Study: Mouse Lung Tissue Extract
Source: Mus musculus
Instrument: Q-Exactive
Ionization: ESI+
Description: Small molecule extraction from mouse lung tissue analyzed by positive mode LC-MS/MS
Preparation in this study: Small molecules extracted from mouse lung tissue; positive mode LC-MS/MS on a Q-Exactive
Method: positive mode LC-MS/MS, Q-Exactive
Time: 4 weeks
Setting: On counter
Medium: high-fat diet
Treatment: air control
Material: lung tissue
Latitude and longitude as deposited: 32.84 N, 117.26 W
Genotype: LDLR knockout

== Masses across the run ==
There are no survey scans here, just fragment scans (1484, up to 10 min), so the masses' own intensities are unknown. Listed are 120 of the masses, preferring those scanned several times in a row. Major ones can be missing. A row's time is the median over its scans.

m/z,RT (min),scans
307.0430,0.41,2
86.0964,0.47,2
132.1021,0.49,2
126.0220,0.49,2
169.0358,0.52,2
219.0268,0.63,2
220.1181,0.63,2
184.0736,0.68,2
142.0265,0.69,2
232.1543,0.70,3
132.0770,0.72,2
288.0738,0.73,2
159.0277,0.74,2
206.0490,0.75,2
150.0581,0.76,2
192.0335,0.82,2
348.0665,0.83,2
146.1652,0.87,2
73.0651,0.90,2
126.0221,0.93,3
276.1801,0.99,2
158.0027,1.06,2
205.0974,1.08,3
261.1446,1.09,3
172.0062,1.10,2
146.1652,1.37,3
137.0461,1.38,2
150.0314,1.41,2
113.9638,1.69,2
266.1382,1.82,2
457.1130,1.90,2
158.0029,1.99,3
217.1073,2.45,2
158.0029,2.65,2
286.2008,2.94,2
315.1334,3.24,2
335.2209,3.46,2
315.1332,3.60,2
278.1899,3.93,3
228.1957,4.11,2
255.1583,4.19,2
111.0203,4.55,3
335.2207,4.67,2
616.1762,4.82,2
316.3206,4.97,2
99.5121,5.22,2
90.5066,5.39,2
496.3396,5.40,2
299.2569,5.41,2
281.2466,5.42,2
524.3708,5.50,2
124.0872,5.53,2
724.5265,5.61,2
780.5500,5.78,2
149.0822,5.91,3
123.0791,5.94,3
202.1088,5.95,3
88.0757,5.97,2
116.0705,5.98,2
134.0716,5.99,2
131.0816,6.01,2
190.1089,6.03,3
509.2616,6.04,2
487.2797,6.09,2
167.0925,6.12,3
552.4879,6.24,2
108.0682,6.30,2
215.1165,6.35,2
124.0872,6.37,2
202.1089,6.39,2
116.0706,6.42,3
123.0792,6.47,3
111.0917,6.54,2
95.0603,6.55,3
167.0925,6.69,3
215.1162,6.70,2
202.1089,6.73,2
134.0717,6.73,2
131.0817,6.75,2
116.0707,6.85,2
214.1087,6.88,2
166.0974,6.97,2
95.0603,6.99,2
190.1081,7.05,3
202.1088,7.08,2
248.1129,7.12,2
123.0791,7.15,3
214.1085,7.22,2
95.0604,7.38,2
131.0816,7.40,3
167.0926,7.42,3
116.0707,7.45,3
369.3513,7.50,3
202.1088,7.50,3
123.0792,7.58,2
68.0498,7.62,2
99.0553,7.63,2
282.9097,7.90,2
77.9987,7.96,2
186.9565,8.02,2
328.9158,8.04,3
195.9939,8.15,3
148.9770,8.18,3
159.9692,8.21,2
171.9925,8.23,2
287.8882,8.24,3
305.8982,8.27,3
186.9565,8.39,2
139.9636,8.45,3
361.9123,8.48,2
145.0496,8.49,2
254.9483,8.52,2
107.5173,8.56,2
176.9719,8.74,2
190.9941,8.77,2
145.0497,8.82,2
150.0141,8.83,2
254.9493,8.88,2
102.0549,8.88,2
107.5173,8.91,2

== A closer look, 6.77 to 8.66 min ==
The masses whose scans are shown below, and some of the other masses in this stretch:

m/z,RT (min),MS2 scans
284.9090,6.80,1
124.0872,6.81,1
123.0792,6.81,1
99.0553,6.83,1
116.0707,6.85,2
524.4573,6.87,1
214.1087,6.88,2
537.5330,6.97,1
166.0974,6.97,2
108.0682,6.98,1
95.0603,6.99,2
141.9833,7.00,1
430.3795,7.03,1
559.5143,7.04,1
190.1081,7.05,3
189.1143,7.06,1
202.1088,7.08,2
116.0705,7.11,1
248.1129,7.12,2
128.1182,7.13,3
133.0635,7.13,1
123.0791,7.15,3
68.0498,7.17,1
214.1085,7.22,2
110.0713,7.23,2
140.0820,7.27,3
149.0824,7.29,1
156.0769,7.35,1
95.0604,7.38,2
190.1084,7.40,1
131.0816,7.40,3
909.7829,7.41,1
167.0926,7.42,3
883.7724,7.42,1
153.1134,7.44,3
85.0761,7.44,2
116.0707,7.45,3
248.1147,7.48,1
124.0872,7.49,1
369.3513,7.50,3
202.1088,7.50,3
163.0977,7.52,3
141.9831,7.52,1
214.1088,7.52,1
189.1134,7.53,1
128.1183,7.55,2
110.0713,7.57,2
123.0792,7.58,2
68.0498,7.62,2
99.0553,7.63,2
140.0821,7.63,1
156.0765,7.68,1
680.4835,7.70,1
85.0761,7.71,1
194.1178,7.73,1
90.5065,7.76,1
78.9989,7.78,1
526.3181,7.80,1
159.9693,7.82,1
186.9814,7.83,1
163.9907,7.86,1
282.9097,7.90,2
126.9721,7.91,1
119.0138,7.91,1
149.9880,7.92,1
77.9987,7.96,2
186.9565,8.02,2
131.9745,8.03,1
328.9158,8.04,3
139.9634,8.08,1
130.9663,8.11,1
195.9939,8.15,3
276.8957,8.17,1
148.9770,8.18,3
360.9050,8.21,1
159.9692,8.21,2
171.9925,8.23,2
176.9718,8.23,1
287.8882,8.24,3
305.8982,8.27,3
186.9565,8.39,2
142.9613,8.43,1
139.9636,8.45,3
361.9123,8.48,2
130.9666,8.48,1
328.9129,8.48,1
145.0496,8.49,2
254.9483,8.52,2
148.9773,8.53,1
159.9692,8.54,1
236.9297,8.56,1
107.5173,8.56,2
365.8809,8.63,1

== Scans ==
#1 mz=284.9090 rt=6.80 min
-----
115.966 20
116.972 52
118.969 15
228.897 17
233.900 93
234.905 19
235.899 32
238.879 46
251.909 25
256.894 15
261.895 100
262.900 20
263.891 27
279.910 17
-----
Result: Reads as inorganic or metal-containing ion. (p = 0.80)

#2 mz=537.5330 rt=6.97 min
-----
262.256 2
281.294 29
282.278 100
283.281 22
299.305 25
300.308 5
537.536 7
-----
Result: Tentatively N-[2-(hexadecanoylamino)ethyl]hexadecanamide, CCCCCCCCCCCCCCCC(=O)NCCNC(=O)CCCCCCCCCCCCCCC or a related isomer (C34H68N2O2, [M+H]+). (p = 0.68).
Peak formulas, by exact mass:
  281.294 C18H37N2+
  282.278 C18H36NO+
  299.305 C18H39N2O+
  537.536 precursor

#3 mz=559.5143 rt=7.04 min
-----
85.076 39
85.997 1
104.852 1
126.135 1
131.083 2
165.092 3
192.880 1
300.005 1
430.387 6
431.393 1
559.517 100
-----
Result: Appears at about the same time as scan 2, and together they fit one molecule, C34H68N2O2, as [M+H]+ there and [M+Na]+ here. That would make the ion C34H68N2NaO2+.
Peak formulas, by exact mass:
  85.076 C4H9N2+
  165.092 C10H13O2+
  559.517 precursor

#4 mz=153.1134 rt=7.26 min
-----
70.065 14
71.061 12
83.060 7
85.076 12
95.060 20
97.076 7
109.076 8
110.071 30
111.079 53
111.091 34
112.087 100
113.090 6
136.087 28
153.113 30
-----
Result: Ion formula C7H13N4+; adduct and structure open. (p = 0.98).
Peak formulas, by exact mass:
  70.065 C4H8N+ loss of C3H5N3
  71.061 C3H7N2+ loss of C4H6N2
  83.060 C4H7N2+ loss of C3H6N2
  85.076 C4H9N2+ loss of C3H4N2
  95.060 C5H7N2+ loss of C2H6N2
  97.076 C5H9N2+ loss of C2H4N2
  109.076 C6H9N2+ loss of CH4N2
  110.071 C5H8N3+ loss of C2H5N
  111.091 C6H11N2+ loss of CH2N2
  112.087 C5H10N3+ loss of C2H3N
  136.087 C7H10N3+ loss of NH3
  153.113 precursor

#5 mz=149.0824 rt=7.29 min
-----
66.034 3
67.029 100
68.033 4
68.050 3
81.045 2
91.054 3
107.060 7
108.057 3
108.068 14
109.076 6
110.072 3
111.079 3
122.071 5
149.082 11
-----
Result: Ion formula C7H9N4+; adduct and structure open. (p = 1.00).
Peak formulas, by exact mass:
  67.029 C3H3N2+ loss of C4H6N2
  107.060 C6H7N2+ loss of CH2N2
  108.068 C6H8N2+•
  109.076 C6H9N2+ loss of CN2
  122.071 C6H8N3+ loss of HCN
  149.082 precursor
Structure candidates for C7H8N4 [M+H]+, most likely first:
  (2,6-dimethylpyrimidin-4-yl)cyanamide, Cc1cc(NC#N)nc(C)n1 (26%)
  (4,6-Dimethylpyrimidin-2-yl)cyanamide, Cc1cc(C)nc(NC#N)n1 (12%)
  5,7-dimethyl-[1,2,4]triazolo[1,5-a]pyrimidine, Cc1cc(C)n2ncnc2n1 (9%)
  something else (53%)

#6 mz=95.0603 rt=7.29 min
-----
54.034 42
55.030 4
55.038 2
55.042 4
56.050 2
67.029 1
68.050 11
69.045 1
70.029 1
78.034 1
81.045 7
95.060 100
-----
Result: Ion formula C5H7N2+; adduct and structure open. (p = 0.92).
Peak formulas, by exact mass:
  54.034 C3H4N+ loss of C2H3N
  55.030 C2H3N2+ loss of C3H4
  56.050 C3H6N+ loss of C2HN
  68.050 C4H6N+ loss of HCN
  81.045 C4H5N2+ loss of CH2
  95.060 precursor

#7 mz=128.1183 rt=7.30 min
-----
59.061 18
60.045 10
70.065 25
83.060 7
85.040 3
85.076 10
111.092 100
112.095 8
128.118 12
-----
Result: Ion formula C6H14N3+; adduct and structure open. (p = 1.00).
Peak formulas, by exact mass:
  59.061 C2H7N2+ loss of C4H7N
  70.065 C4H8N+ loss of C2H6N2
  83.060 C4H7N2+ loss of C2H7N
  85.076 C4H9N2+ loss of C2H5N
  111.092 C6H11N2+ loss of NH3
  128.118 precursor
Structure candidates for C6H13N3 [M+H]+, most likely first:
  2-(2-methyl-4,5-dihydroimidazol-1-yl)ethanamine, CC1=NCCN1CCN (10%)
  something else (90%)

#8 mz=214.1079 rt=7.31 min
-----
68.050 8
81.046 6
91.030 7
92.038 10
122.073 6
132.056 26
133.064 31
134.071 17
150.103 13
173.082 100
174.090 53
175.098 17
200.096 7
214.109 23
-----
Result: Ion formula C11H12N5+; adduct and structure open. (p = 0.96).
Peak formulas, by exact mass:
  68.050 C4H6N+
  81.046 C4H5N2+
  91.030 C5H3N2+
  132.056 C7H6N3+ loss of C4H6N2
  133.064 C7H7N3+•
  134.071 C7H8N3+ loss of C4H4N2
  173.082 C9H9N4+ loss of C2H3N
  174.090 C9H10N4+•
  175.098 C9H11N4+ loss of C2HN
  214.109 precursor

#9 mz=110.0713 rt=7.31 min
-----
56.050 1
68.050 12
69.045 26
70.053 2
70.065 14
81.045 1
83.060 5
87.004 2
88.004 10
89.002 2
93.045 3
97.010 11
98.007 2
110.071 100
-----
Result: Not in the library, but it fragments like Betazole (NCCc1cc[nH]n1) offset by -2.0157 = -H2. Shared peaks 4, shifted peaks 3. That gives C5H7N3 ([M+H]+). Treat the relationship as a lead only.
Peak formulas, by exact mass:
  68.050 C4H6N+ loss of CH2N2
  69.045 C3H5N2+ loss of C2H3N
  70.065 C4H8N+ loss of CN2
  83.060 C4H7N2+ loss of HCN
  93.045 C5H5N2+ loss of NH3
  110.071 precursor

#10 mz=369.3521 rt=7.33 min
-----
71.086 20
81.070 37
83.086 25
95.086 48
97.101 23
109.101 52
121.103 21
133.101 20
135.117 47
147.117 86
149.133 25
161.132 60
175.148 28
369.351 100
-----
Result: Ion formula C27H45+; adduct and structure open. (p = 1.00). Class: Steroids and steroid derivatives.
Peak formulas, by exact mass:
  71.086 C5H11+
  81.070 C6H9+
  83.086 C6H11+
  95.086 C7H11+
  97.101 C7H13+
  109.101 C8H13+
  133.101 C10H13+
  135.117 C10H15+
  147.117 C11H15+
  149.133 C11H17+
  161.132 C12H17+
  175.148 C13H19+
  369.351 precursor

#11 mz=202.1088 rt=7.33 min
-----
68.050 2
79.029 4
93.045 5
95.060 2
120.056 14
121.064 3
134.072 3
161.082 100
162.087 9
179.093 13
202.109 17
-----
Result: Ion formula C10H12N5+; adduct and structure open. (p = 0.99).
Peak formulas, by exact mass:
  93.045 C5H5N2+
  120.056 C6H6N3+ loss of C4H6N2
  161.082 C8H9N4+ loss of C2H3N
  202.109 precursor

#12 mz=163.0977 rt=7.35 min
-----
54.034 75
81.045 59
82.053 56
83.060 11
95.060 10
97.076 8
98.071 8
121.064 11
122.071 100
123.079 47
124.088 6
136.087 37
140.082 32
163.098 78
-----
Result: Ion formula C8H11N4+; adduct and structure open. (p = 1.00).
Peak formulas, by exact mass:
  54.034 C3H4N+
  81.045 C4H5N2+ loss of C4H6N2
  83.060 C4H7N2+ loss of C4H4N2
  95.060 C5H7N2+ loss of C3H4N2
  97.076 C5H9N2+ loss of C3H2N2
  98.071 C4H8N3+ loss of C4H3N
  121.064 C6H7N3+•
  122.071 C6H8N3+ loss of C2H3N
  123.079 C6H9N3+•
  136.087 C7H10N3+ loss of HCN
  163.098 precursor

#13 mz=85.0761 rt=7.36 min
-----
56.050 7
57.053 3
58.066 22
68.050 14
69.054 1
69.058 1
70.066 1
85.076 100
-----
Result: Ion formula C4H9N2+; adduct and structure open. (p = 0.92).
Peak formulas, by exact mass:
  56.050 C3H6N+ loss of CH3N
  58.066 C3H8N+ loss of HCN
  68.050 C4H6N+ loss of NH3
  85.076 precursor

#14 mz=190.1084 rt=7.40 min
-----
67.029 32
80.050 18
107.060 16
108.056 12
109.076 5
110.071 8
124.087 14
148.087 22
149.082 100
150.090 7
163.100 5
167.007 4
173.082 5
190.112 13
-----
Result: Ion formula C9H12N5+; adduct and structure open. (p = 0.99).
Peak formulas, by exact mass:
  67.029 C3H3N2+
  80.050 C5H6N+
  107.060 C6H7N2+ loss of C3H5N3
  108.056 C5H6N3+ loss of C4H6N2
  109.076 C6H9N2+ loss of C3H3N3
  110.071 C5H8N3+ loss of C4H4N2
  124.087 C6H10N3+ loss of C3H2N2
  148.087 C8H10N3+ loss of CH2N2
  149.082 C7H9N4+ loss of C2H3N
  173.082 C9H9N4+ loss of NH3

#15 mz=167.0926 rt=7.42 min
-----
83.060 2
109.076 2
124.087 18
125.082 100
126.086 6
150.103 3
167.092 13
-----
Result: Ion C7H11N4O+, likely [M+H]+ of C7H10N4O; structure open. (p = 0.95). Class: Organonitrogen compounds.
Peak formulas, by exact mass:
  124.087 C6H10N3+ loss of HNCO
  125.082 C5H9N4+ loss of C2H2O
  167.092 precursor
Structure candidates for C7H10N4O [M+H]+, most likely first:
  CC(=O)Nc1nc(C)nc(C)n1 (in silico) (6%)
  CC(=O)Nc1nnc(C)c(C)n1 (in silico) (5%)
  N-[6-(methylamino)pyrimidin-4-yl]acetamide, CNc1cc(NC(C)=O)ncn1 (4%)
  something else (85%)

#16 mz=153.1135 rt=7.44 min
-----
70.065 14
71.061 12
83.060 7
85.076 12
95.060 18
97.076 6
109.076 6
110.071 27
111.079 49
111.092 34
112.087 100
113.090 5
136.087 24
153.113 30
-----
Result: Ion formula C7H13N4+; adduct and structure open. (p = 0.98).
Peak formulas, by exact mass:
  70.065 C4H8N+ loss of C3H5N3
  71.061 C3H7N2+ loss of C4H6N2
  83.060 C4H7N2+ loss of C3H6N2
  85.076 C4H9N2+ loss of C3H4N2
  95.060 C5H7N2+ loss of C2H6N2
  97.076 C5H9N2+ loss of C2H4N2
  109.076 C6H9N2+ loss of CH4N2
  110.071 C5H8N3+ loss of C2H5N
  111.092 C6H11N2+ loss of CH2N2
  112.087 C5H10N3+ loss of C2H3N
  136.087 C7H10N3+ loss of NH3
  153.113 precursor

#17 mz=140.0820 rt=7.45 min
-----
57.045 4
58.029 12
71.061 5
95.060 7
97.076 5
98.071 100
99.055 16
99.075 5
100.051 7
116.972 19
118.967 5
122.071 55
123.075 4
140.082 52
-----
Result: Ion C6H10N3O+, likely [M+H]+ of C6H9N3O; structure open. (p = 0.85).
Peak formulas, by exact mass:
  58.029 C2H4NO+ loss of C4H6N2
  71.061 C3H7N2+ loss of C3H3NO
  95.060 C5H7N2+ loss of CH3NO
  97.076 C5H9N2+ loss of HNCO
  98.071 C4H8N3+ loss of C2H2O
  99.055 C4H7N2O+ loss of C2H3N
  100.051 C3H6N3O+ loss of C3H4
  122.071 C6H8N3+ loss of H2O
  140.082 precursor

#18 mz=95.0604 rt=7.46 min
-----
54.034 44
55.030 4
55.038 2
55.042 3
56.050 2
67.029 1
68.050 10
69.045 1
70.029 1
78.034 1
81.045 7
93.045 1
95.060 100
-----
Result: Ion formula C5H7N2+; adduct and structure open. (p = 0.92).
Peak formulas, by exact mass:
  54.034 C3H4N+ loss of C2H3N
  55.030 C2H3N2+ loss of C3H4
  56.050 C3H6N+ loss of C2HN
  68.050 C4H6N+ loss of HCN
  81.045 C4H5N2+ loss of CH2
  95.060 precursor

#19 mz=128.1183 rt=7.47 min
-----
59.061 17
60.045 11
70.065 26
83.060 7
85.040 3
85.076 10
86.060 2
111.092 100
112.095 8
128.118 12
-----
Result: Ion formula C6H14N3+; adduct and structure open. (p = 1.00).
Peak formulas, by exact mass:
  59.061 C2H7N2+ loss of C4H7N
  70.065 C4H8N+ loss of C2H6N2
  83.060 C4H7N2+ loss of C2H7N
  85.076 C4H9N2+ loss of C2H5N
  111.092 C6H11N2+ loss of NH3
  128.118 precursor
Structure candidates for C6H13N3 [M+H]+, most likely first:
  2-(2-methyl-4,5-dihydroimidazol-1-yl)ethanamine, CC1=NCCN1CCN (10%)
  something else (90%)

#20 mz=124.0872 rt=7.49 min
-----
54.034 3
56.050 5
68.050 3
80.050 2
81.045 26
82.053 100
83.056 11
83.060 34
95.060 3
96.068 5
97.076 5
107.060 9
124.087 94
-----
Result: Ion formula C6H10N3+; adduct and structure open. (p = 1.00).
Peak formulas, by exact mass:
  56.050 C3H6N+ loss of C3H4N2
  81.045 C4H5N2+ loss of C2H5N
  83.060 C4H7N2+ loss of C2H3N
  97.076 C5H9N2+ loss of HCN
  107.060 C6H7N2+ loss of NH3
  124.087 precursor

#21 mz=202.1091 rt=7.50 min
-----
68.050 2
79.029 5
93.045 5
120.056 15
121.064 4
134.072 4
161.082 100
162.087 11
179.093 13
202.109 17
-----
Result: Ion formula C10H12N5+; adduct and structure open. (p = 0.99).
Peak formulas, by exact mass:
  79.029 C4H3N2+
  93.045 C5H5N2+
  120.056 C6H6N3+ loss of C4H6N2
  161.082 C8H9N4+ loss of C2H3N
  202.109 precursor

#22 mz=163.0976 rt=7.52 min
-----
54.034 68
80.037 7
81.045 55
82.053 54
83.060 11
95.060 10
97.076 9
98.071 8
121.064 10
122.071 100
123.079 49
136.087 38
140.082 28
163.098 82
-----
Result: Ion formula C8H11N4+; adduct and structure open. (p = 1.00).
Peak formulas, by exact mass:
  54.034 C3H4N+
  81.045 C4H5N2+ loss of C4H6N2
  83.060 C4H7N2+ loss of C4H4N2
  95.060 C5H7N2+ loss of C3H4N2
  97.076 C5H9N2+ loss of C3H2N2
  98.071 C4H8N3+ loss of C4H3N
  121.064 C6H7N3+•
  122.071 C6H8N3+ loss of C2H3N
  123.079 C6H9N3+•
  136.087 C7H10N3+ loss of HCN
  163.098 precursor

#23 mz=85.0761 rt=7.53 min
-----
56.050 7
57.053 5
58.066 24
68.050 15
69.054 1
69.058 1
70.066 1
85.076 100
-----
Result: Ion C4H9N2+, likely [M+H]+ of C4H8N2; structure open. (p = 0.86).
Peak formulas, by exact mass:
  56.050 C3H6N+ loss of CH3N
  58.066 C3H8N+ loss of HCN
  68.050 C4H6N+ loss of NH3
  85.076 precursor

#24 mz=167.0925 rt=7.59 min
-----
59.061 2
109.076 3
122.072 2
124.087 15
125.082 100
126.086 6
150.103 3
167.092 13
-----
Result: Ion C7H11N4O+, likely [M+H]+ of C7H10N4O; structure open. (p = 0.95).
Peak formulas, by exact mass:
  124.087 C6H10N3+ loss of HNCO
  125.082 C5H9N4+ loss of C2H2O
  167.092 precursor
Structure candidates for C7H10N4O [M+H]+, most likely first:
  CC(=O)Nc1nc(C)nc(C)n1 (in silico) (6%)
  CC(=O)Nc1nnc(C)c(C)n1 (in silico) (5%)
  N-[6-(methylamino)pyrimidin-4-yl]acetamide, CNc1cc(NC(C)=O)ncn1 (4%)
  something else (85%)

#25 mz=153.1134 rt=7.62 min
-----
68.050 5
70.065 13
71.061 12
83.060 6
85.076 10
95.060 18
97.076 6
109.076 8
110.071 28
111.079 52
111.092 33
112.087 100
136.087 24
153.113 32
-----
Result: Ion formula C7H13N4+; adduct and structure open. (p = 0.98).
Peak formulas, by exact mass:
  68.050 C4H6N+ loss of C3H7N3
  70.065 C4H8N+ loss of C3H5N3
  71.061 C3H7N2+ loss of C4H6N2
  83.060 C4H7N2+ loss of C3H6N2
  85.076 C4H9N2+ loss of C3H4N2
  95.060 C5H7N2+ loss of C2H6N2
  97.076 C5H9N2+ loss of C2H4N2
  109.076 C6H9N2+ loss of CH4N2
  110.071 C5H8N3+ loss of C2H5N
  111.092 C6H11N2+ loss of CH2N2
  112.087 C5H10N3+ loss of C2H3N
  136.087 C7H10N3+ loss of NH3
  153.113 precursor

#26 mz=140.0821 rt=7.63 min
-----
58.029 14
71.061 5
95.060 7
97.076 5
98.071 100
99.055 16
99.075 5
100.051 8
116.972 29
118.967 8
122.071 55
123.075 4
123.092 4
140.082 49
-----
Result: Ion formula C6H10N3O+; adduct and structure open. (p = 0.99).
Peak formulas, by exact mass:
  58.029 C2H4NO+ loss of C4H6N2
  71.061 C3H7N2+ loss of C3H3NO
  95.060 C5H7N2+ loss of CH3NO
  97.076 C5H9N2+ loss of HNCO
  98.071 C4H8N3+ loss of C2H2O
  99.055 C4H7N2O+ loss of C2H3N
  100.051 C3H6N3O+ loss of C3H4
  122.071 C6H8N3+ loss of H2O
  140.082 precursor

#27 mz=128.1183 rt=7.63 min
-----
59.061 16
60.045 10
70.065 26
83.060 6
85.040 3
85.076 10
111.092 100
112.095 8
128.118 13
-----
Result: Ion formula C6H14N3+; adduct and structure open. (p = 1.00).
Peak formulas, by exact mass:
  59.061 C2H7N2+ loss of C4H7N
  70.065 C4H8N+ loss of C2H6N2
  83.060 C4H7N2+ loss of C2H7N
  85.076 C4H9N2+ loss of C2H5N
  111.092 C6H11N2+ loss of NH3
  128.118 precursor
Structure candidates for C6H13N3 [M+H]+, most likely first:
  2-(2-methyl-4,5-dihydroimidazol-1-yl)ethanamine, CC1=NCCN1CCN (10%)
  something else (90%)

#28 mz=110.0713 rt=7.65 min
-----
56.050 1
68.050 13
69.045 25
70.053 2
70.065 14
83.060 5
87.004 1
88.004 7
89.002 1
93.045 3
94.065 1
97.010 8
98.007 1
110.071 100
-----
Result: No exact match. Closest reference: Betazole, NCCc1cc[nH]n1 ([M+H]+ 112.0869), shifted by -2.0157 (-H2). 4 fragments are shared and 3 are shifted. Ion C5H8N3+, neutral C5H7N3. The link is tentative.
Peak formulas, by exact mass:
  68.050 C4H6N+ loss of CH2N2
  69.045 C3H5N2+ loss of C2H3N
  70.065 C4H8N+ loss of CN2
  83.060 C4H7N2+ loss of HCN
  93.045 C5H5N2+ loss of NH3
  110.071 precursor

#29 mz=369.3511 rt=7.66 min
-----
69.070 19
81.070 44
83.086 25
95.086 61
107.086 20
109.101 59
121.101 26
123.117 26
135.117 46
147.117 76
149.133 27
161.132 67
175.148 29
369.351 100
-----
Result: Ion formula C27H45+; adduct and structure open. (p = 1.00). Class: Steroids and steroid derivatives.
Peak formulas, by exact mass:
  69.070 C5H9+
  81.070 C6H9+
  83.086 C6H11+
  95.086 C7H11+
  107.086 C8H11+
  109.101 C8H13+
  121.101 C9H13+
  123.117 C9H15+
  135.117 C10H15+
  147.117 C11H15+
  149.133 C11H17+
  161.132 C12H17+
  175.148 C13H19+
  369.351 precursor

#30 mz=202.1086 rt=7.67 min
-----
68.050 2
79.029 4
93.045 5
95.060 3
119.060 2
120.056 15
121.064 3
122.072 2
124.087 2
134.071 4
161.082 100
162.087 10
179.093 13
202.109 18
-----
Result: Ion formula C10H12N5+; adduct and structure open. (p = 0.99).
Peak formulas, by exact mass:
  79.029 C4H3N2+
  93.045 C5H5N2+
  120.056 C6H6N3+ loss of C4H6N2
  161.082 C8H9N4+ loss of C2H3N
  202.109 precursor

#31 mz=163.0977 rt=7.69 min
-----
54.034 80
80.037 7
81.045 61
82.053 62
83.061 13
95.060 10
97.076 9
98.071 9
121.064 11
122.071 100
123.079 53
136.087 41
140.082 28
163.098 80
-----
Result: Ion formula C8H11N4+; adduct and structure open. (p = 1.00).
Peak formulas, by exact mass:
  54.034 C3H4N+
  81.045 C4H5N2+ loss of C4H6N2
  83.061 C4H7N2+ loss of C4H4N2
  95.060 C5H7N2+ loss of C3H4N2
  97.076 C5H9N2+ loss of C3H2N2
  98.071 C4H8N3+ loss of C4H3N
  121.064 C6H7N3+•
  122.071 C6H8N3+ loss of C2H3N
  123.079 C6H9N3+•
  136.087 C7H10N3+ loss of HCN
  163.098 precursor

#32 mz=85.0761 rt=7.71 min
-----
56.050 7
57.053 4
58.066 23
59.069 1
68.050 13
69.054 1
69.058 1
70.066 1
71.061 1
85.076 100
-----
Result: Ion C4H9N2+, likely [M+H]+ of C4H8N2; structure open. (p = 0.86).
Peak formulas, by exact mass:
  56.050 C3H6N+ loss of CH3N
  58.066 C3H8N+ loss of HCN
  68.050 C4H6N+ loss of NH3
  85.076 precursor

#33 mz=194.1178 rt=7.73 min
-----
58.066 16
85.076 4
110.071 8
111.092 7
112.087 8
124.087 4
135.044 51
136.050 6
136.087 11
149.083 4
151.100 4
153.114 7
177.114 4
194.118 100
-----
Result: Ion formula C11H16NO2+; adduct and structure open. (p = 0.99).
Peak formulas, by exact mass:
  58.066 C3H8N+
  135.044 C8H7O2+ loss of C3H9N
  136.087 C9H12O+•
  194.118 precursor

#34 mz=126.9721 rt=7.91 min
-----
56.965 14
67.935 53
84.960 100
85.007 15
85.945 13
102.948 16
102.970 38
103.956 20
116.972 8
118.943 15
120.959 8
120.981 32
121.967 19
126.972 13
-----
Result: Reads as inorganic or metal-containing ion. (p = 0.80)

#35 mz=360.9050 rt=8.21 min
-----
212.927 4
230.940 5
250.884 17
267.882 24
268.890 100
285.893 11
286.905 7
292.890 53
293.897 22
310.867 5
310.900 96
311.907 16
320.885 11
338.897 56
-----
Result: Reads as inorganic or metal-containing ion. (p = 0.80)

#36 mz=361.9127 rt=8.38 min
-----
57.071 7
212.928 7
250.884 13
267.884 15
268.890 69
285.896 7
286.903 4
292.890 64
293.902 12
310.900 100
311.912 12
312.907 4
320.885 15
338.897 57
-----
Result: Reads as inorganic or metal-containing ion. (p = 0.80)

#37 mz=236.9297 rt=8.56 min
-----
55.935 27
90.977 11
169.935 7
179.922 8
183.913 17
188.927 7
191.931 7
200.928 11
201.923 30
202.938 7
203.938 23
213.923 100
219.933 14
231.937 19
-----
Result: Reads as inorganic or metal-containing ion. (p = 0.80)

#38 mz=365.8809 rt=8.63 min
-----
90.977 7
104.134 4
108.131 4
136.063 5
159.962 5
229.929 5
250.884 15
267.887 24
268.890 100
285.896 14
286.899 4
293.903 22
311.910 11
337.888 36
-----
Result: Reads as inorganic or metal-containing ion. (p = 0.80)

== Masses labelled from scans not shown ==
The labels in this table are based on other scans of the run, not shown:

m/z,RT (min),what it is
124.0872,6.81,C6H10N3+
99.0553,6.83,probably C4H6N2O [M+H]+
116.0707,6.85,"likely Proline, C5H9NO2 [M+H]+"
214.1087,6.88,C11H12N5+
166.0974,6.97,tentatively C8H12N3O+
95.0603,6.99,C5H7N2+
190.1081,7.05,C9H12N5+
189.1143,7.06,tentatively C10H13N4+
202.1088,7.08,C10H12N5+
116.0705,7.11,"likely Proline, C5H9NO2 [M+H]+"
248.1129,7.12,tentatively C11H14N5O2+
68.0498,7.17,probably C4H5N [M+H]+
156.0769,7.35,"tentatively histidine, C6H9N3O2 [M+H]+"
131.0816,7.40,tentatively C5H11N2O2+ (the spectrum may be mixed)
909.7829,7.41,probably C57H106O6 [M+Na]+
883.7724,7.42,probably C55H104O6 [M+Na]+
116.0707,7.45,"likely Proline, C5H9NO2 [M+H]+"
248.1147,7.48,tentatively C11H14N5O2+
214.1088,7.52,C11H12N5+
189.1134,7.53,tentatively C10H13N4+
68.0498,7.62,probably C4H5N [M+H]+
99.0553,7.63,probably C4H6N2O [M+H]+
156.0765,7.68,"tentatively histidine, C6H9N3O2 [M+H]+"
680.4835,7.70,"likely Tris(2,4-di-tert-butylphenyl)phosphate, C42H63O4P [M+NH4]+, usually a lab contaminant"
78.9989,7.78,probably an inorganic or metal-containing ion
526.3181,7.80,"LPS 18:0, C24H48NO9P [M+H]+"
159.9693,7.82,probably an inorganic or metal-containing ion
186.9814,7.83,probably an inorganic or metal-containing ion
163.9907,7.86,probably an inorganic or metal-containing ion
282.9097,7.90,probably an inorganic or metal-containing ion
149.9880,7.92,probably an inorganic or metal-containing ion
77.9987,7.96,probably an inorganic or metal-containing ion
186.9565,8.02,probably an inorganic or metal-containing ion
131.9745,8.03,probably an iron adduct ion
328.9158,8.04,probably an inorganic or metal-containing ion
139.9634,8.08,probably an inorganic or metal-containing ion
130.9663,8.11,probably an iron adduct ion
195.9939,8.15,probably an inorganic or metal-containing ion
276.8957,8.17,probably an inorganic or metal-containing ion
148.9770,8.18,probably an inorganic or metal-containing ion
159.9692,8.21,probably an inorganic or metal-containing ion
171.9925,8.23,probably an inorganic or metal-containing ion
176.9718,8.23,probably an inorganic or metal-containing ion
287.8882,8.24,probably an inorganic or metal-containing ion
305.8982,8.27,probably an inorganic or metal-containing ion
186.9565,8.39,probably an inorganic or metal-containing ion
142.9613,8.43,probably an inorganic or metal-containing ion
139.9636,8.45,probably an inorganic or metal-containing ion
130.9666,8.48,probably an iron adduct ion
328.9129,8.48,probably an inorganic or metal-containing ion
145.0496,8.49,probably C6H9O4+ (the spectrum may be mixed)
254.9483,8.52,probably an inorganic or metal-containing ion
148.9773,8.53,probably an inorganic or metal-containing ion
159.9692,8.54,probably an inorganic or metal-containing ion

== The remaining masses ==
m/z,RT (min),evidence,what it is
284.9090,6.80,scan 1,probably an inorganic or metal-containing ion
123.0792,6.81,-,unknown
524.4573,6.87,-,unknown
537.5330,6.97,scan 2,"tentatively N-[2-(hexadecanoylamino)ethyl]hexadecanamide or an isomer, C34H68N2O2 [M+H]+, usually a lab contaminant"
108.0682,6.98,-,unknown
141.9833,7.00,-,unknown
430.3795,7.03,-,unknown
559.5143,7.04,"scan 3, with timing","probably [M+Na]+ of the molecule that gives 537.5330 (tentatively N-[2-(hexadecanoylamino)ethyl]hexadecanamide or an isomer), usually a lab contaminant"
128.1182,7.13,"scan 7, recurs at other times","C6H14N3+ (perhaps background, or a peak's tail)"
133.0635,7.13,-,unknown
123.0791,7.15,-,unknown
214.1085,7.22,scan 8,C11H12N5+
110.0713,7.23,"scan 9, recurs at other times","probably C5H7N3 [M+H]+ (perhaps background, or a peak's tail)"
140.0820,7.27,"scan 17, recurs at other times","probably C6H9N3O [M+H]+ (perhaps background, or a peak's tail)"
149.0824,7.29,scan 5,C7H9N4+
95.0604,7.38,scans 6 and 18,C5H7N2+
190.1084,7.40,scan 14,C9H12N5+
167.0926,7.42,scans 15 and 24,probably C7H10N4O [M+H]+
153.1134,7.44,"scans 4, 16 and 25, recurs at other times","C7H13N4+ (perhaps background, or a peak's tail)"
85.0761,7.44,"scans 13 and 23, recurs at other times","probably C4H8N2 [M+H]+ (perhaps background, or a peak's tail)"
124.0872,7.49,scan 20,C6H10N3+
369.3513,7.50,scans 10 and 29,C27H45+
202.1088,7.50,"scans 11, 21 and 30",C10H12N5+
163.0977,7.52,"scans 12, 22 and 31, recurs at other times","C8H11N4+ (perhaps background, or a peak's tail)"
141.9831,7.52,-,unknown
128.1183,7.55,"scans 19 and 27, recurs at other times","C6H14N3+ (perhaps background, or a peak's tail)"
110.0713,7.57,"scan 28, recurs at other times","probably C5H7N3 [M+H]+ (perhaps background, or a peak's tail)"
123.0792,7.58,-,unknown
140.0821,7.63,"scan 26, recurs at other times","C6H10N3O+ (perhaps background, or a peak's tail)"
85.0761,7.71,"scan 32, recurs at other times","probably C4H8N2 [M+H]+ (perhaps background, or a peak's tail)"
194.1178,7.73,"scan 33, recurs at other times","C11H16NO2+ (perhaps background, or a peak's tail)"
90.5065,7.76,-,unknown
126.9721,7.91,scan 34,probably an inorganic or metal-containing ion
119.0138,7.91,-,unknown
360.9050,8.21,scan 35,probably an inorganic or metal-containing ion
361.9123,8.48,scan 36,probably an inorganic or metal-containing ion
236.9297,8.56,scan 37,probably an inorganic or metal-containing ion
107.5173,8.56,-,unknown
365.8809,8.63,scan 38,probably an inorganic or metal-containing ion

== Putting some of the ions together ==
- At 6.97 min, 2 masses probably come from one molecule, tentatively N-[2-(hexadecanoylamino)ethyl]hexadecanamide or an isomer (C34H68N2O2), usually a lab contaminant: 537.5330 [M+H]+ and 559.5143 [M+Na]+.